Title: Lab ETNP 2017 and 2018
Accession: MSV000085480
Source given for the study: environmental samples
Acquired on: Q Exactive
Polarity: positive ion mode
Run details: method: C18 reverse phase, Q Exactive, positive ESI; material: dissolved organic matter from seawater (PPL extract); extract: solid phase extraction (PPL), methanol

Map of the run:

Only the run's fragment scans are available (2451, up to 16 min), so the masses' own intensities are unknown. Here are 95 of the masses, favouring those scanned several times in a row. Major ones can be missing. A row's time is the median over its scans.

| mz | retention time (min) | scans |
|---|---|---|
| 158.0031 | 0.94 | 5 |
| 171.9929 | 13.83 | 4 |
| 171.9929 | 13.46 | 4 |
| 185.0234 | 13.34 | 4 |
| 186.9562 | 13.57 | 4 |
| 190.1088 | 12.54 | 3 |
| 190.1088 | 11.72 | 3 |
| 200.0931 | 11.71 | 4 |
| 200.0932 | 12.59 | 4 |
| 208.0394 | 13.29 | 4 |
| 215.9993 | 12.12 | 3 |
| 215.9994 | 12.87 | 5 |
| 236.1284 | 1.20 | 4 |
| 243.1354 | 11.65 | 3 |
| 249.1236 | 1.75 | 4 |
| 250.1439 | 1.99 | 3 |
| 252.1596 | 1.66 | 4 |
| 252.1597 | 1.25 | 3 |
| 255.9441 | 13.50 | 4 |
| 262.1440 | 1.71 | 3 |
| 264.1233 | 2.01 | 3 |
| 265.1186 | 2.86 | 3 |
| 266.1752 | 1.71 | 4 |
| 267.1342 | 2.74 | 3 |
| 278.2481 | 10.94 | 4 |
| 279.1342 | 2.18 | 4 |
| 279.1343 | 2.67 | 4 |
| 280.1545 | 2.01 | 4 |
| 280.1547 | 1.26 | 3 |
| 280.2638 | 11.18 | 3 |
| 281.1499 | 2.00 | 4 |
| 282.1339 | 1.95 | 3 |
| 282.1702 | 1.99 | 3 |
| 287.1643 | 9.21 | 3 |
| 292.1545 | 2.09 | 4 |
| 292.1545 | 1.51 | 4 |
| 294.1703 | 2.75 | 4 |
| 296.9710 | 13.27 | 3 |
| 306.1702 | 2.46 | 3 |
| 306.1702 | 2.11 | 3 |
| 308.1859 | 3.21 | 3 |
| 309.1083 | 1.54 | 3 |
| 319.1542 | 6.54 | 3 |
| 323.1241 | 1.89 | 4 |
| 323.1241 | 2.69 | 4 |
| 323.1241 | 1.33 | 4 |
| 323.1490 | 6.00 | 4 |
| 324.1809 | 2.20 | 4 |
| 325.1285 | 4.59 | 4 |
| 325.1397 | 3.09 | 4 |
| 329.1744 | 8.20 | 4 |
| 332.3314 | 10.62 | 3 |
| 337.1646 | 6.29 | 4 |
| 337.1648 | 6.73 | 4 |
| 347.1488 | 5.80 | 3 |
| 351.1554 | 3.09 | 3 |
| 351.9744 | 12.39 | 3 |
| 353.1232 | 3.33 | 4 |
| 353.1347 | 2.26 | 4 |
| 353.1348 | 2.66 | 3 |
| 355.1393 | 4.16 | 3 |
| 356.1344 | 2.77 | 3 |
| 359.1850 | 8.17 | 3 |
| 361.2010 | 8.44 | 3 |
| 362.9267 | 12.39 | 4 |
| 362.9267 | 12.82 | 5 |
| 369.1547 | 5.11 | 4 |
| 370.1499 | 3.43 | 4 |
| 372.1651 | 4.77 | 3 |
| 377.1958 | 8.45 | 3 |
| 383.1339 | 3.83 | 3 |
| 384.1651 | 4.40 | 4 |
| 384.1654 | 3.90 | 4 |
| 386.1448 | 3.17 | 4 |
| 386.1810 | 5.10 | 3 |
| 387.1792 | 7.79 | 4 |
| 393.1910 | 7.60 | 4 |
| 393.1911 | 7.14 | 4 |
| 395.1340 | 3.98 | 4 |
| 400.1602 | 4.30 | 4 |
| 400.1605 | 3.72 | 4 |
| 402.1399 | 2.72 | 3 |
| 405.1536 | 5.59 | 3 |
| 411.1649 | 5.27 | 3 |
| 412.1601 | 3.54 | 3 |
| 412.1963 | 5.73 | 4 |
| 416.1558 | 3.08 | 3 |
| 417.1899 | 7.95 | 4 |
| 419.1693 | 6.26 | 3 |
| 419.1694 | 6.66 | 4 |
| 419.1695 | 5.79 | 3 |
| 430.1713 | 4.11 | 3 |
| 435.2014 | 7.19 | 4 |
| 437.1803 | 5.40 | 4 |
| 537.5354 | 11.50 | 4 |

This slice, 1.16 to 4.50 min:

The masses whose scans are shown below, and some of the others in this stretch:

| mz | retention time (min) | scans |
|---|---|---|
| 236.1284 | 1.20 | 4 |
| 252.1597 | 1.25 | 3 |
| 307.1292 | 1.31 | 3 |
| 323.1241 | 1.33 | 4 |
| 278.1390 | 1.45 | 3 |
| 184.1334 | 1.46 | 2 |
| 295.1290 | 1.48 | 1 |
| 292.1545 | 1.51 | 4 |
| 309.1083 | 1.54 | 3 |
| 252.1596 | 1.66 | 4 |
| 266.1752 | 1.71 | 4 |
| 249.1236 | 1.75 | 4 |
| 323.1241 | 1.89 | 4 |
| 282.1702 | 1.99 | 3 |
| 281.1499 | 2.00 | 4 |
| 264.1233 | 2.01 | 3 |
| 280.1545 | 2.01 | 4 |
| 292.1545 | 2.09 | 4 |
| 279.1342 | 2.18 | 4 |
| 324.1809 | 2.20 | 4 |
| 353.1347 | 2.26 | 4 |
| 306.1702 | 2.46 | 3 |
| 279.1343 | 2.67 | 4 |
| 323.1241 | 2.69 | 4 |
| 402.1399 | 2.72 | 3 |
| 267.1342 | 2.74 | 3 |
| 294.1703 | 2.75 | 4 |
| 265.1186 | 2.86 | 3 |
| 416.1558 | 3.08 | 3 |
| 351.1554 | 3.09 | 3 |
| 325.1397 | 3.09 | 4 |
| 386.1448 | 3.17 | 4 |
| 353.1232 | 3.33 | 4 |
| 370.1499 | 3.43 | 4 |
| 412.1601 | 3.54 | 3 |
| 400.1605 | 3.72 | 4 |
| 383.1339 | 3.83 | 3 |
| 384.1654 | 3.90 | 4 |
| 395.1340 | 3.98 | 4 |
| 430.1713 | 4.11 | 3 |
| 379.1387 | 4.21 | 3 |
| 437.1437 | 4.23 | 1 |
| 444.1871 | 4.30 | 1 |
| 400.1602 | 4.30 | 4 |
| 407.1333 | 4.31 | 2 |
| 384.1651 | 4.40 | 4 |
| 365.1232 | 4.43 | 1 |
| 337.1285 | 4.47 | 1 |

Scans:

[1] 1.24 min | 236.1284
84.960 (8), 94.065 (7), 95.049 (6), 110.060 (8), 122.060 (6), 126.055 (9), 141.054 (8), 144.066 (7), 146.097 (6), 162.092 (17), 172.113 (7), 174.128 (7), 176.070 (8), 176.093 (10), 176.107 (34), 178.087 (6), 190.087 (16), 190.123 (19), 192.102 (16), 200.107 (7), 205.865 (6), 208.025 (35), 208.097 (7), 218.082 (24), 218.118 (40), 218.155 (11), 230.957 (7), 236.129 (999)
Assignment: Ion formula C13H18NO3+; adduct and structure open. Confidence 1.00.
Peaks: 94.065 = C6H8N+ | 95.049 = C6H7O+ | 110.060 = C6H8NO+ | 122.060 = C7H8NO+ | 126.055 = C6H8NO2+ | 141.054 = C7H9O3+ (C6H9N lost) | 144.066 = C6H10NO3+ (C7H8 lost) | 146.097 = C10H12N+ (C3H6O3 lost) | 162.092 = C10H12NO+ (C3H6O2 lost) | 172.113 = C12H14N+ (CH2O2 + H2O lost) | 174.128 = C12H16N+ (CH2O3 lost) | 176.070 = C10H10NO2+ (C3H8O lost) | 176.107 = C11H14NO+ (C2H4O2 lost) | 178.087 = C10H12NO2+ (C3H6O lost) | 190.087 = C11H12NO2+ (C2H6O lost) | 190.123 = C12H16NO+ (CH2O2 lost) | 192.102 = C11H14NO2+ (C2H4O lost) | 200.107 = C13H14NO+ (2 H2O lost) | 208.097 = C11H14NO3+ (C2H4 lost) | 218.118 = C13H16NO2+ (H2O lost) | 236.129 = C13H18NO3+ (precursor)

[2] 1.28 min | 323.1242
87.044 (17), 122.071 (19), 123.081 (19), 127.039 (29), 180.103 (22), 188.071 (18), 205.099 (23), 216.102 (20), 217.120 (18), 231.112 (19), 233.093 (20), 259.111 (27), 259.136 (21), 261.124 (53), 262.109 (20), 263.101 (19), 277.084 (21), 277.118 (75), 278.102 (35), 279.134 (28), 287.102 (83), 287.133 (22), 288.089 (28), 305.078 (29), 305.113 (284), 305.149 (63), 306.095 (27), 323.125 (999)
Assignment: Ion formula C15H19N2O6+; adduct and structure open. Confidence 1.00.
Peaks: 87.044 = C4H7O2+ | 123.081 = C8H11O+ | 127.039 = C6H7O3+ | 180.103 = C10H14NO2+ | 188.071 = C11H10NO2+ | 216.102 = C13H14NO2+ | 233.093 = C12H13N2O3+ (C3H6O3 lost) | 261.124 = C14H17N2O3+ (CH2O3 lost) | 277.118 = C14H17N2O4+ (CH2O2 lost) | 278.102 = C14H16NO5+ (CH3NO lost) | 279.134 = C14H19N2O4+ (CO2 lost) | 287.102 = C15H15N2O4+ (2 H2O lost) | 305.113 = C15H17N2O5+ (H2O lost) | 323.125 = C15H19N2O6+ (precursor)

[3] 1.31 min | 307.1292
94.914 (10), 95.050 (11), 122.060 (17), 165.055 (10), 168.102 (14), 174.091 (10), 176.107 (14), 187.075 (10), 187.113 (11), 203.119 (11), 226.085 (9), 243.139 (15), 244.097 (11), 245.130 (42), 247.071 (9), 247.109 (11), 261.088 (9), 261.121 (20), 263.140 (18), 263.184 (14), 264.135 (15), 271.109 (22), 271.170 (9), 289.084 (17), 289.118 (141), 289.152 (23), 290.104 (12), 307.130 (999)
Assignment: Ion formula C15H19N2O5+; adduct and structure open. Confidence 1.00.
Peaks: 95.050 = C6H7O+ | 122.060 = C7H8NO+ | 165.055 = C9H9O3+ | 168.102 = C9H14NO2+ | 176.107 = C11H14NO+ | 187.075 = C12H11O2+ | 203.119 = C12H15N2O+ | 244.097 = C14H14NO3+ (CH5NO2 lost) | 245.130 = C14H17N2O2+ (CH2O3 lost) | 247.071 = C12H11N2O4+ (C3H8O lost) | 261.088 = C13H13N2O4+ (C2H6O lost) | 263.140 = C14H19N2O3+ (CO2 lost) | 271.109 = C15H15N2O3+ (2 H2O lost) | 289.118 = C15H17N2O4+ (H2O lost) | 290.104 = C15H16NO5+ (NH3 lost) | 307.130 = C15H19N2O5+ (precursor)

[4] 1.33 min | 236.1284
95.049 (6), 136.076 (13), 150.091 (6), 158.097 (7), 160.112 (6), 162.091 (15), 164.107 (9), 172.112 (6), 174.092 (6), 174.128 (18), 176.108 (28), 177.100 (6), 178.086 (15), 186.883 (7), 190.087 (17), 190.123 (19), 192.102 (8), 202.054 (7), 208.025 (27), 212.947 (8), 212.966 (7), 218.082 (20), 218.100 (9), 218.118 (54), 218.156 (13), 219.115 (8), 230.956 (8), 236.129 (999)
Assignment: Ion formula C13H18NO3+; adduct and structure open. Confidence 0.97.
Peaks: 95.049 = C6H7O+ | 136.076 = C8H10NO+ | 150.091 = C9H12NO+ (C4H6O2 lost) | 158.097 = C11H12N+ (C2H6O3 lost) | 160.112 = C11H14N+ (C2H4O3 lost) | 162.091 = C10H12NO+ (C3H6O2 lost) | 164.107 = C10H14NO+ (C3H4O2 lost) | 172.112 = C12H14N+ (CH2O2 + H2O lost) | 174.092 = C11H12NO+ (C2H6O2 lost) | 174.128 = C12H16N+ (CH2O3 lost) | 176.108 = C11H14NO+ (C2H4O2 lost) | 178.086 = C10H12NO2+ (C3H6O lost) | 190.087 = C11H12NO2+ (C2H6O lost) | 190.123 = C12H16NO+ (CH2O2 lost) | 192.102 = C11H14NO2+ (C2H4O lost) | 218.118 = C13H16NO2+ (H2O lost) | 236.129 = C13H18NO3+ (precursor)

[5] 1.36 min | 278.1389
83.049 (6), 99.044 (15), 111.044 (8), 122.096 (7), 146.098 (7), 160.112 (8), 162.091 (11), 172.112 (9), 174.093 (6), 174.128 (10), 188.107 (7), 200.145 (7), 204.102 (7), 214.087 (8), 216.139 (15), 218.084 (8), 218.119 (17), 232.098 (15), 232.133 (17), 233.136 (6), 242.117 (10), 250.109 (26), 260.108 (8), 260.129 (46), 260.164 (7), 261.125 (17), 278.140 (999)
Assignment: Ion formula C15H20NO4+; adduct and structure open. Confidence 1.00.
Peaks: 83.049 = C5H7O+ | 99.044 = C5H7O2+ | 111.044 = C6H7O2+ | 122.096 = C8H12N+ | 160.112 = C11H14N+ | 162.091 = C10H12NO+ | 172.112 = C12H14N+ | 174.093 = C11H12NO+ | 174.128 = C12H16N+ | 188.107 = C12H14NO+ (C3H6O3 lost) | 204.102 = C12H14NO2+ (C3H6O2 lost) | 214.087 = C13H12NO2+ | 216.139 = C14H18NO+ (CH2O3 lost) | 218.119 = C13H16NO2+ (C2H4O2 lost) | 232.098 = C13H14NO3+ (C2H6O lost) | 232.133 = C14H18NO2+ (CH2O2 lost) | 242.117 = C15H16NO2+ (2 H2O lost) | 250.109 = C13H16NO4+ (C2H4 lost) | 260.129 = C15H18NO3+ (H2O lost) | 278.140 = C15H20NO4+ (precursor)

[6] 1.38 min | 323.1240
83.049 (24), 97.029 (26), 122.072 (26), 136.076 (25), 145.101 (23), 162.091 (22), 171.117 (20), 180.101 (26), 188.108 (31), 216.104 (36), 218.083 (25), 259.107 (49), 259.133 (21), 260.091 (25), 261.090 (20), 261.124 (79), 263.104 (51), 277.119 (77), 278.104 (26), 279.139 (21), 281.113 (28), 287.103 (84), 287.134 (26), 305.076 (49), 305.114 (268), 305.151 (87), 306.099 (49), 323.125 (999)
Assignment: Ion formula C15H19N2O6+; adduct and structure open. Confidence 0.99.
Peaks: 83.049 = C5H7O+ | 97.029 = C5H5O2+ | 136.076 = C8H10NO+ | 145.101 = C11H13+ | 162.091 = C10H12NO+ | 171.117 = C13H15+ | 180.101 = C10H14NO2+ | 188.108 = C12H14NO+ | 259.107 = C14H15N2O3+ (CH2O2 + H2O lost) | 260.091 = C14H14NO4+ (CH5NO2 lost) | 261.124 = C14H17N2O3+ (CH2O3 lost) | 263.104 = C13H15N2O4+ (C2H4O2 lost) | 277.119 = C14H17N2O4+ (CH2O2 lost) | 278.104 = C14H16NO5+ (CH3NO lost) | 281.113 = C13H17N2O5+ (C2H2O lost) | 287.103 = C15H15N2O4+ (2 H2O lost) | 305.114 = C15H17N2O5+ (H2O lost) | 323.125 = C15H19N2O6+ (precursor)

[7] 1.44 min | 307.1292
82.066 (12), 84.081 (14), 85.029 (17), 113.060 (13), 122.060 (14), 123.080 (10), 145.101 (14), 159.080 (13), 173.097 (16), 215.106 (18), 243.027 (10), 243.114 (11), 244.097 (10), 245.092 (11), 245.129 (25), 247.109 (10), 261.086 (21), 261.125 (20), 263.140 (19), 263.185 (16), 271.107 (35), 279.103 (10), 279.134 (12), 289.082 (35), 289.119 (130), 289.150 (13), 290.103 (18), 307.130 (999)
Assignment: Ion formula C15H19N2O5+; adduct and structure open. Confidence 1.00.
Peaks: 82.066 = C5H8N+ | 84.081 = C5H10N+ | 85.029 = C4H5O2+ | 113.060 = C6H9O2+ | 122.060 = C7H8NO+ | 123.080 = C8H11O+ | 145.101 = C11H13+ | 159.080 = C11H11O+ | 173.097 = C12H13O+ | 244.097 = C14H14NO3+ (CH5NO2 lost) | 245.092 = C13H13N2O3+ (C2H6O2 lost) | 245.129 = C14H17N2O2+ (CH2O3 lost) | 247.109 = C13H15N2O3+ (C2H4O2 lost) | 263.140 = C14H19N2O3+ (CO2 lost) | 271.107 = C15H15N2O3+ (2 H2O lost) | 279.134 = C14H19N2O4+ (CO lost) | 289.119 = C15H17N2O4+ (H2O lost) | 290.103 = C15H16NO5+ (NH3 lost) | 307.130 = C15H19N2O5+ (precursor)

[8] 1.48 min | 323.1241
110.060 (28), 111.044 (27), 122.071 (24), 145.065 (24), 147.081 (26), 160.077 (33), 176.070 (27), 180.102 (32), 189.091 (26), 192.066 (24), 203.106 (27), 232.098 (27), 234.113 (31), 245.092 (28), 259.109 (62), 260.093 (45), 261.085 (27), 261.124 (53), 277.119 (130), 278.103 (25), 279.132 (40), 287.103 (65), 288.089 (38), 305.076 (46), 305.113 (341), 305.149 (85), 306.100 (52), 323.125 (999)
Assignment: Ion formula C15H19N2O6+; adduct and structure open. Confidence 1.00.
Peaks: 110.060 = C6H8NO+ | 111.044 = C6H7O2+ | 145.065 = C10H9O+ | 147.081 = C10H11O+ | 160.077 = C10H10NO+ | 176.070 = C10H10NO2+ | 180.102 = C10H14NO2+ | 189.091 = C12H13O2+ | 192.066 = C10H10NO3+ | 234.113 = C13H16NO3+ (C2H3NO3 lost) | 245.092 = C13H13N2O3+ (C2H6O3 lost) | 259.109 = C14H15N2O3+ (CH2O2 + H2O lost) | 260.093 = C14H14NO4+ (CH5NO2 lost) | 261.124 = C14H17N2O3+ (CH2O3 lost) | 277.119 = C14H17N2O4+ (CH2O2 lost) | 278.103 = C14H16NO5+ (CH3NO lost) | 287.103 = C15H15N2O4+ (2 H2O lost) | 305.113 = C15H17N2O5+ (H2O lost) | 323.125 = C15H19N2O6+ (precursor)

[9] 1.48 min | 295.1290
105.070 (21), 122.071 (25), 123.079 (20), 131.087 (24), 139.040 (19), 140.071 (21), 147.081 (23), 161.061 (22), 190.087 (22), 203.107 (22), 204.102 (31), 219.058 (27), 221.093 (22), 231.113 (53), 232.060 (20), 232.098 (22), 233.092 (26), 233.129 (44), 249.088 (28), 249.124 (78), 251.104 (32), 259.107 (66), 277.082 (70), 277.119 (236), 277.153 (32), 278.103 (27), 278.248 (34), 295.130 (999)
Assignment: Ion formula C14H19N2O5+; adduct and structure open. Confidence 1.00.
Peaks: 105.070 = C8H9+ | 131.087 = C10H11+ | 139.040 = C7H7O3+ | 140.071 = C7H10NO2+ | 147.081 = C10H11O+ | 161.061 = C10H9O2+ | 190.087 = C11H12NO2+ | 203.107 = C13H15O2+ (CH4N2O3 lost) | 204.102 = C12H14NO2+ (C2H5NO3 lost) | 221.093 = C11H13N2O3+ (C3H6O2 lost) | 231.113 = C13H15N2O2+ (CH2O2 + H2O lost) | 232.060 = C12H10NO4+ | 232.098 = C13H14NO3+ (CH5NO2 lost) | 233.092 = C12H13N2O3+ (C2H6O2 lost) | 233.129 = C13H17N2O2+ (CH2O3 lost) | 249.088 = C12H13N2O4+ (C2H6O lost) | 249.124 = C13H17N2O3+ (CH2O2 lost) | 251.104 = C12H15N2O4+ (C2H4O lost) | 259.107 = C14H15N2O3+ (2 H2O lost) | 277.119 = C14H17N2O4+ (H2O lost) | 278.103 = C14H16NO5+ (NH3 lost) | 295.130 = C14H19N2O5+ (precursor)

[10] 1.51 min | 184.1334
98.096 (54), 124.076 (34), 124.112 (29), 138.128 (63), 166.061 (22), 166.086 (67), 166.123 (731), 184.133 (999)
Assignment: Likely formula C10H17NO2 ([M+H]+, ion C10H18NO2+). Confidence 0.88.
Peaks: 98.096 = C6H12N+ (C4H6O2 lost) | 124.076 = C7H10NO+ (C3H8O lost) | 138.128 = C9H16N+ (CH2O2 lost) | 166.123 = C10H16NO+ (H2O lost) | 184.133 = C10H18NO2+ (precursor)

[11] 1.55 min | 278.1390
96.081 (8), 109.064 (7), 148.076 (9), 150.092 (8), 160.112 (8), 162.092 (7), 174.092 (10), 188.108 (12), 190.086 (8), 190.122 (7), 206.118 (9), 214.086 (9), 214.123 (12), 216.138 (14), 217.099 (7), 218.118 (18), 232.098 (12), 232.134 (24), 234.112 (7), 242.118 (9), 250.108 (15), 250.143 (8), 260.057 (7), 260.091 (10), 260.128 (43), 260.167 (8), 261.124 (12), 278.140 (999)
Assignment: Ion formula C15H20NO4+; adduct and structure open. Confidence 1.00.
Peaks: 96.081 = C6H10N+ | 109.064 = C7H9O+ | 148.076 = C9H10NO+ | 150.092 = C9H12NO+ | 160.112 = C11H14N+ | 162.092 = C10H12NO+ | 174.092 = C11H12NO+ | 188.108 = C12H14NO+ (C3H6O3 lost) | 190.086 = C11H12NO2+ (C4H8O2 lost) | 190.122 = C12H16NO+ (C3H4O3 lost) | 206.118 = C12H16NO2+ (C3H4O2 lost) | 214.086 = C13H12NO2+ | 214.123 = C14H16NO+ (CH2O2 + H2O lost) | 216.138 = C14H18NO+ (CH2O3 lost) | 218.118 = C13H16NO2+ (C2H4O2 lost) | 232.098 = C13H14NO3+ (C2H6O lost) | 232.134 = C14H18NO2+ (CH2O2 lost) | 242.118 = C15H16NO2+ (2 H2O lost) | 250.108 = C13H16NO4+ (C2H4 lost) | 260.128 = C15H18NO3+ (H2O lost) | 278.140 = C15H20NO4+ (precursor)

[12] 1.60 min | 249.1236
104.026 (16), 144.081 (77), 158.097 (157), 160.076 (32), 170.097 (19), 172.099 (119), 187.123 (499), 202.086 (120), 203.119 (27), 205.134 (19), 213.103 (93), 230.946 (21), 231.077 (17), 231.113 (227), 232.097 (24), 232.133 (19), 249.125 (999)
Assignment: Ion formula C13H17N2O3+; adduct and structure open. Confidence 1.00.
Peaks: 144.081 = C10H10N+ | 158.097 = C11H12N+ (C2H5NO3 lost) | 160.076 = C10H10NO+ (C3H7NO2 lost) | 172.099 = C11H12N2+• | 187.123 = C12H15N2+ (CH2O3 lost) | 202.086 = C12H12NO2+ (CH5NO lost) | 203.119 = C12H15N2O+ (CH2O2 lost) | 213.103 = C13H13N2O+ (2 H2O lost) | 231.113 = C13H15N2O2+ (H2O lost) | 232.097 = C13H14NO3+ (NH3 lost) | 249.125 = C13H17N2O3+ (precursor)

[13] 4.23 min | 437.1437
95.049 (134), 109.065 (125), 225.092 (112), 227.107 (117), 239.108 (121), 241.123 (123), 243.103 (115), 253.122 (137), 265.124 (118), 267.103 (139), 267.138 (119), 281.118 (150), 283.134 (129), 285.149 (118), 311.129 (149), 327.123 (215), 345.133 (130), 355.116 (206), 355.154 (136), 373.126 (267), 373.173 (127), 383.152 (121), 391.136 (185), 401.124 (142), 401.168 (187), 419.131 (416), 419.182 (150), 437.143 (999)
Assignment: Best ion formula, uncertain: C21H25O10+. A better scan would help confirm this. Confidence 0.87.
Peaks: 95.049 = C6H7O+ | 109.065 = C7H9O+ | 225.092 = C15H13O2+ | 227.107 = C15H15O2+ | 239.108 = C16H15O2+ | 241.123 = C16H17O2+ | 253.122 = C17H17O2+ | 267.103 = C17H15O3+ | 267.138 = C18H19O2+ | 281.118 = C18H17O3+ | 283.134 = C18H19O3+ | 285.149 = C18H21O3+ | 327.123 = C19H19O5+ | 345.133 = C19H21O6+ (C2H4O4 lost) | 401.124 = C21H21O8+ (2 H2O lost) | 437.143 = C21H25O10+ (precursor)

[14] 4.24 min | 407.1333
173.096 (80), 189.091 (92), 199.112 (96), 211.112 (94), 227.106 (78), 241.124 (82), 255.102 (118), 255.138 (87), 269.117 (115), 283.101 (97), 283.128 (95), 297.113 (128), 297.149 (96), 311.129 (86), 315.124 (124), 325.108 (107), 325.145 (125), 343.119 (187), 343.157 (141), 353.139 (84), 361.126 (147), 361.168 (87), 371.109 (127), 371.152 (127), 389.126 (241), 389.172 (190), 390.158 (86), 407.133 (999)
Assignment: Best ion formula, uncertain: C20H23O9+. A better scan would help confirm this. Confidence 0.85.
Peaks: 173.096 = C12H13O+ | 189.091 = C12H13O2+ | 199.112 = C14H15O+ | 211.112 = C15H15O+ | 227.106 = C15H15O2+ | 241.124 = C16H17O2+ | 255.102 = C16H15O3+ | 255.138 = C17H19O2+ | 269.117 = C17H17O3+ | 297.113 = C18H17O4+ | 311.129 = C19H19O4+ (CH4O5 lost) | 315.124 = C18H19O5+ (C2H4O4 lost) | 325.108 = C19H17O5+ | 343.119 = C19H19O6+ (CH2O2 + H2O lost) | 407.133 = C20H23O9+ (precursor)

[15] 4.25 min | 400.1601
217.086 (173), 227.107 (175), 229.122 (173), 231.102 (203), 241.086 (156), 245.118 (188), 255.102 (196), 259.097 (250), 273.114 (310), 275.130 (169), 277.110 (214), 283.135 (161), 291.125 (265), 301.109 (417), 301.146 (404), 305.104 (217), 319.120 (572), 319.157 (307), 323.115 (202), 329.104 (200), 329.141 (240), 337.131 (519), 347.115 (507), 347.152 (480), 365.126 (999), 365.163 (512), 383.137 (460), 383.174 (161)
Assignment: Ion formula C18H26NO9+; adduct and structure open. A better scan would help confirm this.

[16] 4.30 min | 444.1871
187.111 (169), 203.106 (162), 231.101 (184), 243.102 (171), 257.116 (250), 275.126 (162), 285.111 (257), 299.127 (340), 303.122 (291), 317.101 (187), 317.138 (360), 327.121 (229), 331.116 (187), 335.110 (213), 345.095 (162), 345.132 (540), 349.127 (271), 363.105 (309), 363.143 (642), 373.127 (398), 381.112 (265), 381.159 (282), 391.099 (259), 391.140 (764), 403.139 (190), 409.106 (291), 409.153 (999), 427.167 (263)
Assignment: Ion formula C20H30NO10+; adduct and structure open. A better scan would help confirm this.

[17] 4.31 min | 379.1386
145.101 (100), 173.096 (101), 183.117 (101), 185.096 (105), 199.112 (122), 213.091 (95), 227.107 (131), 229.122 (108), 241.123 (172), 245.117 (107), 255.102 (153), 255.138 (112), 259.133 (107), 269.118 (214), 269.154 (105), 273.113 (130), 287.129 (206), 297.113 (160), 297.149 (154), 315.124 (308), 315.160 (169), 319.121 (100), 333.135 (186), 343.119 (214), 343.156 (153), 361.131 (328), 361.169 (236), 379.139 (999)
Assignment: Ion formula C19H23O8+; adduct and structure open. Confidence 0.98.
Peaks: 145.101 = C11H13+ | 173.096 = C12H13O+ | 183.117 = C14H15+ | 185.096 = C13H13O+ | 199.112 = C14H15O+ | 213.091 = C14H13O2+ | 227.107 = C15H15O2+ | 229.122 = C15H17O2+ | 241.123 = C16H17O2+ | 245.117 = C15H17O3+ | 255.102 = C16H15O3+ | 255.138 = C17H19O2+ | 259.133 = C16H19O3+ | 269.118 = C17H17O3+ | 273.113 = C16H17O4+ | 287.129 = C17H19O4+ (C2H4O4 lost) | 297.113 = C18H17O4+ | 315.124 = C18H19O5+ (CH2O2 + H2O lost) | 343.119 = C19H19O6+ (2 H2O lost) | 379.139 = C19H23O8+ (precursor)

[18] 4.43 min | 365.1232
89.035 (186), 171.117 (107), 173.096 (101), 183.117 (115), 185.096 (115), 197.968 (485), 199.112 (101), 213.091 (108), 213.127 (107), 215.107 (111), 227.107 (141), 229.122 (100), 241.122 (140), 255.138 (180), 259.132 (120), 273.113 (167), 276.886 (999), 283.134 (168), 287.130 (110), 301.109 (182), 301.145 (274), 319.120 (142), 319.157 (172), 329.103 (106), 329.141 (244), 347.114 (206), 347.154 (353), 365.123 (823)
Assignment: Best ion formula, uncertain: C18H21O8+. A better scan would help confirm this.

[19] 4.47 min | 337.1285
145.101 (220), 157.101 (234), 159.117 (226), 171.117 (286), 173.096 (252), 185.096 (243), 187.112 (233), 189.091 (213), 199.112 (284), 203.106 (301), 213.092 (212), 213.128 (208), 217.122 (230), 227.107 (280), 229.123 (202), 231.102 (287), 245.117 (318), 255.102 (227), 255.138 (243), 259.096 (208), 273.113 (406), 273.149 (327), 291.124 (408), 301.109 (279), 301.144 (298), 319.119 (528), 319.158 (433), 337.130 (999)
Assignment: Ion formula C17H21O7+; adduct and structure open. Confidence 0.99.
Peaks: 145.101 = C11H13+ | 157.101 = C12H13+ | 159.117 = C12H15+ | 171.117 = C13H15+ | 173.096 = C12H13O+ | 185.096 = C13H13O+ | 187.112 = C13H15O+ | 189.091 = C12H13O2+ | 199.112 = C14H15O+ | 203.106 = C13H15O2+ | 213.092 = C14H13O2+ | 213.128 = C15H17O+ | 217.122 = C14H17O2+ | 227.107 = C15H15O2+ | 229.123 = C15H17O2+ | 231.102 = C14H15O3+ | 245.117 = C15H17O3+ (C2H4O4 lost) | 255.102 = C16H15O3+ | 259.096 = C15H15O4+ (C2H6O3 lost) | 273.113 = C16H17O4+ (CH2O2 + H2O lost) | 291.124 = C16H19O5+ (CH2O2 lost) | 337.130 = C17H21O7+ (precursor)

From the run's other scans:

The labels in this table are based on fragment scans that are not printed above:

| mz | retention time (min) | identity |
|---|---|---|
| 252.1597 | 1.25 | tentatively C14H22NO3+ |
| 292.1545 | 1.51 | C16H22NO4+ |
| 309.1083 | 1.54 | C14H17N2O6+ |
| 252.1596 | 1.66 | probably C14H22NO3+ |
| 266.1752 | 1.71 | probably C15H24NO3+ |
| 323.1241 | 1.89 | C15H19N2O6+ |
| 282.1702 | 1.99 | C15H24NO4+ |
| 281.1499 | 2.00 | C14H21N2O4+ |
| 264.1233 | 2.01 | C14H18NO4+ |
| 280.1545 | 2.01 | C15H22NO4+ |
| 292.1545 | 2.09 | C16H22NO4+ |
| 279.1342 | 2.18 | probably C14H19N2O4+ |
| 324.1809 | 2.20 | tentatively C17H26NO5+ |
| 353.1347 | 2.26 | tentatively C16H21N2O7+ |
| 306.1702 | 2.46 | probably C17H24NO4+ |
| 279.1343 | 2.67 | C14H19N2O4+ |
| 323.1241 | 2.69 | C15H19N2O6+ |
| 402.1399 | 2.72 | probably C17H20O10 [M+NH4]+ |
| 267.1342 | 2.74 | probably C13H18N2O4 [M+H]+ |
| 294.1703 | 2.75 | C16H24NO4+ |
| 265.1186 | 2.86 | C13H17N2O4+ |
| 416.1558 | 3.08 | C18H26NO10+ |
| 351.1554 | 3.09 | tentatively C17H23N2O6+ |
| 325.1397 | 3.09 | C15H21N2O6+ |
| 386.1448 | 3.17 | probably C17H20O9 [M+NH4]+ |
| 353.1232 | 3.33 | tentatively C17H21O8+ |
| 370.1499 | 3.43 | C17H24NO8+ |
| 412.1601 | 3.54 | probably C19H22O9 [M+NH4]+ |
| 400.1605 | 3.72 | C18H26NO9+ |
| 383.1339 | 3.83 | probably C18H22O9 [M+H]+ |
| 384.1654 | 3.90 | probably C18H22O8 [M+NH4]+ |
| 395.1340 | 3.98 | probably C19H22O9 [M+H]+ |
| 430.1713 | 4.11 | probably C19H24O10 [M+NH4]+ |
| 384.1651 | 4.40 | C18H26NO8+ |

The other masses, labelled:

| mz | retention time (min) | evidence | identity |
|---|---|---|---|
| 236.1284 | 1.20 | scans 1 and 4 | C13H18NO3+ |
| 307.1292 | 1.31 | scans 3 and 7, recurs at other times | C15H19N2O5+ (perhaps background, or a peak's tail) |
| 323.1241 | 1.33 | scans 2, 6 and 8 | C15H19N2O6+ |
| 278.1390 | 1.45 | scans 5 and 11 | C15H20NO4+ |
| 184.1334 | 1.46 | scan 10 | probably C10H17NO2 [M+H]+ |
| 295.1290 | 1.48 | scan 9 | C14H19N2O5+ |
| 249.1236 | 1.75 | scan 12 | C13H17N2O3+ |
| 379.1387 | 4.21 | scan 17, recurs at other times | C19H23O8+ (perhaps background, or a peak's tail) |
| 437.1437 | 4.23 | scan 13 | tentatively C21H25O10+ |
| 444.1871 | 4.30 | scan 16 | probably C20H30NO10+ |
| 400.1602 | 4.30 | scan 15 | probably C18H26NO9+ |
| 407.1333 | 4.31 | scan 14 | tentatively C20H23O9+ |
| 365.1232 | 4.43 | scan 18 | tentatively C18H21O8+ |
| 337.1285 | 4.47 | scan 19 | C17H21O7+ |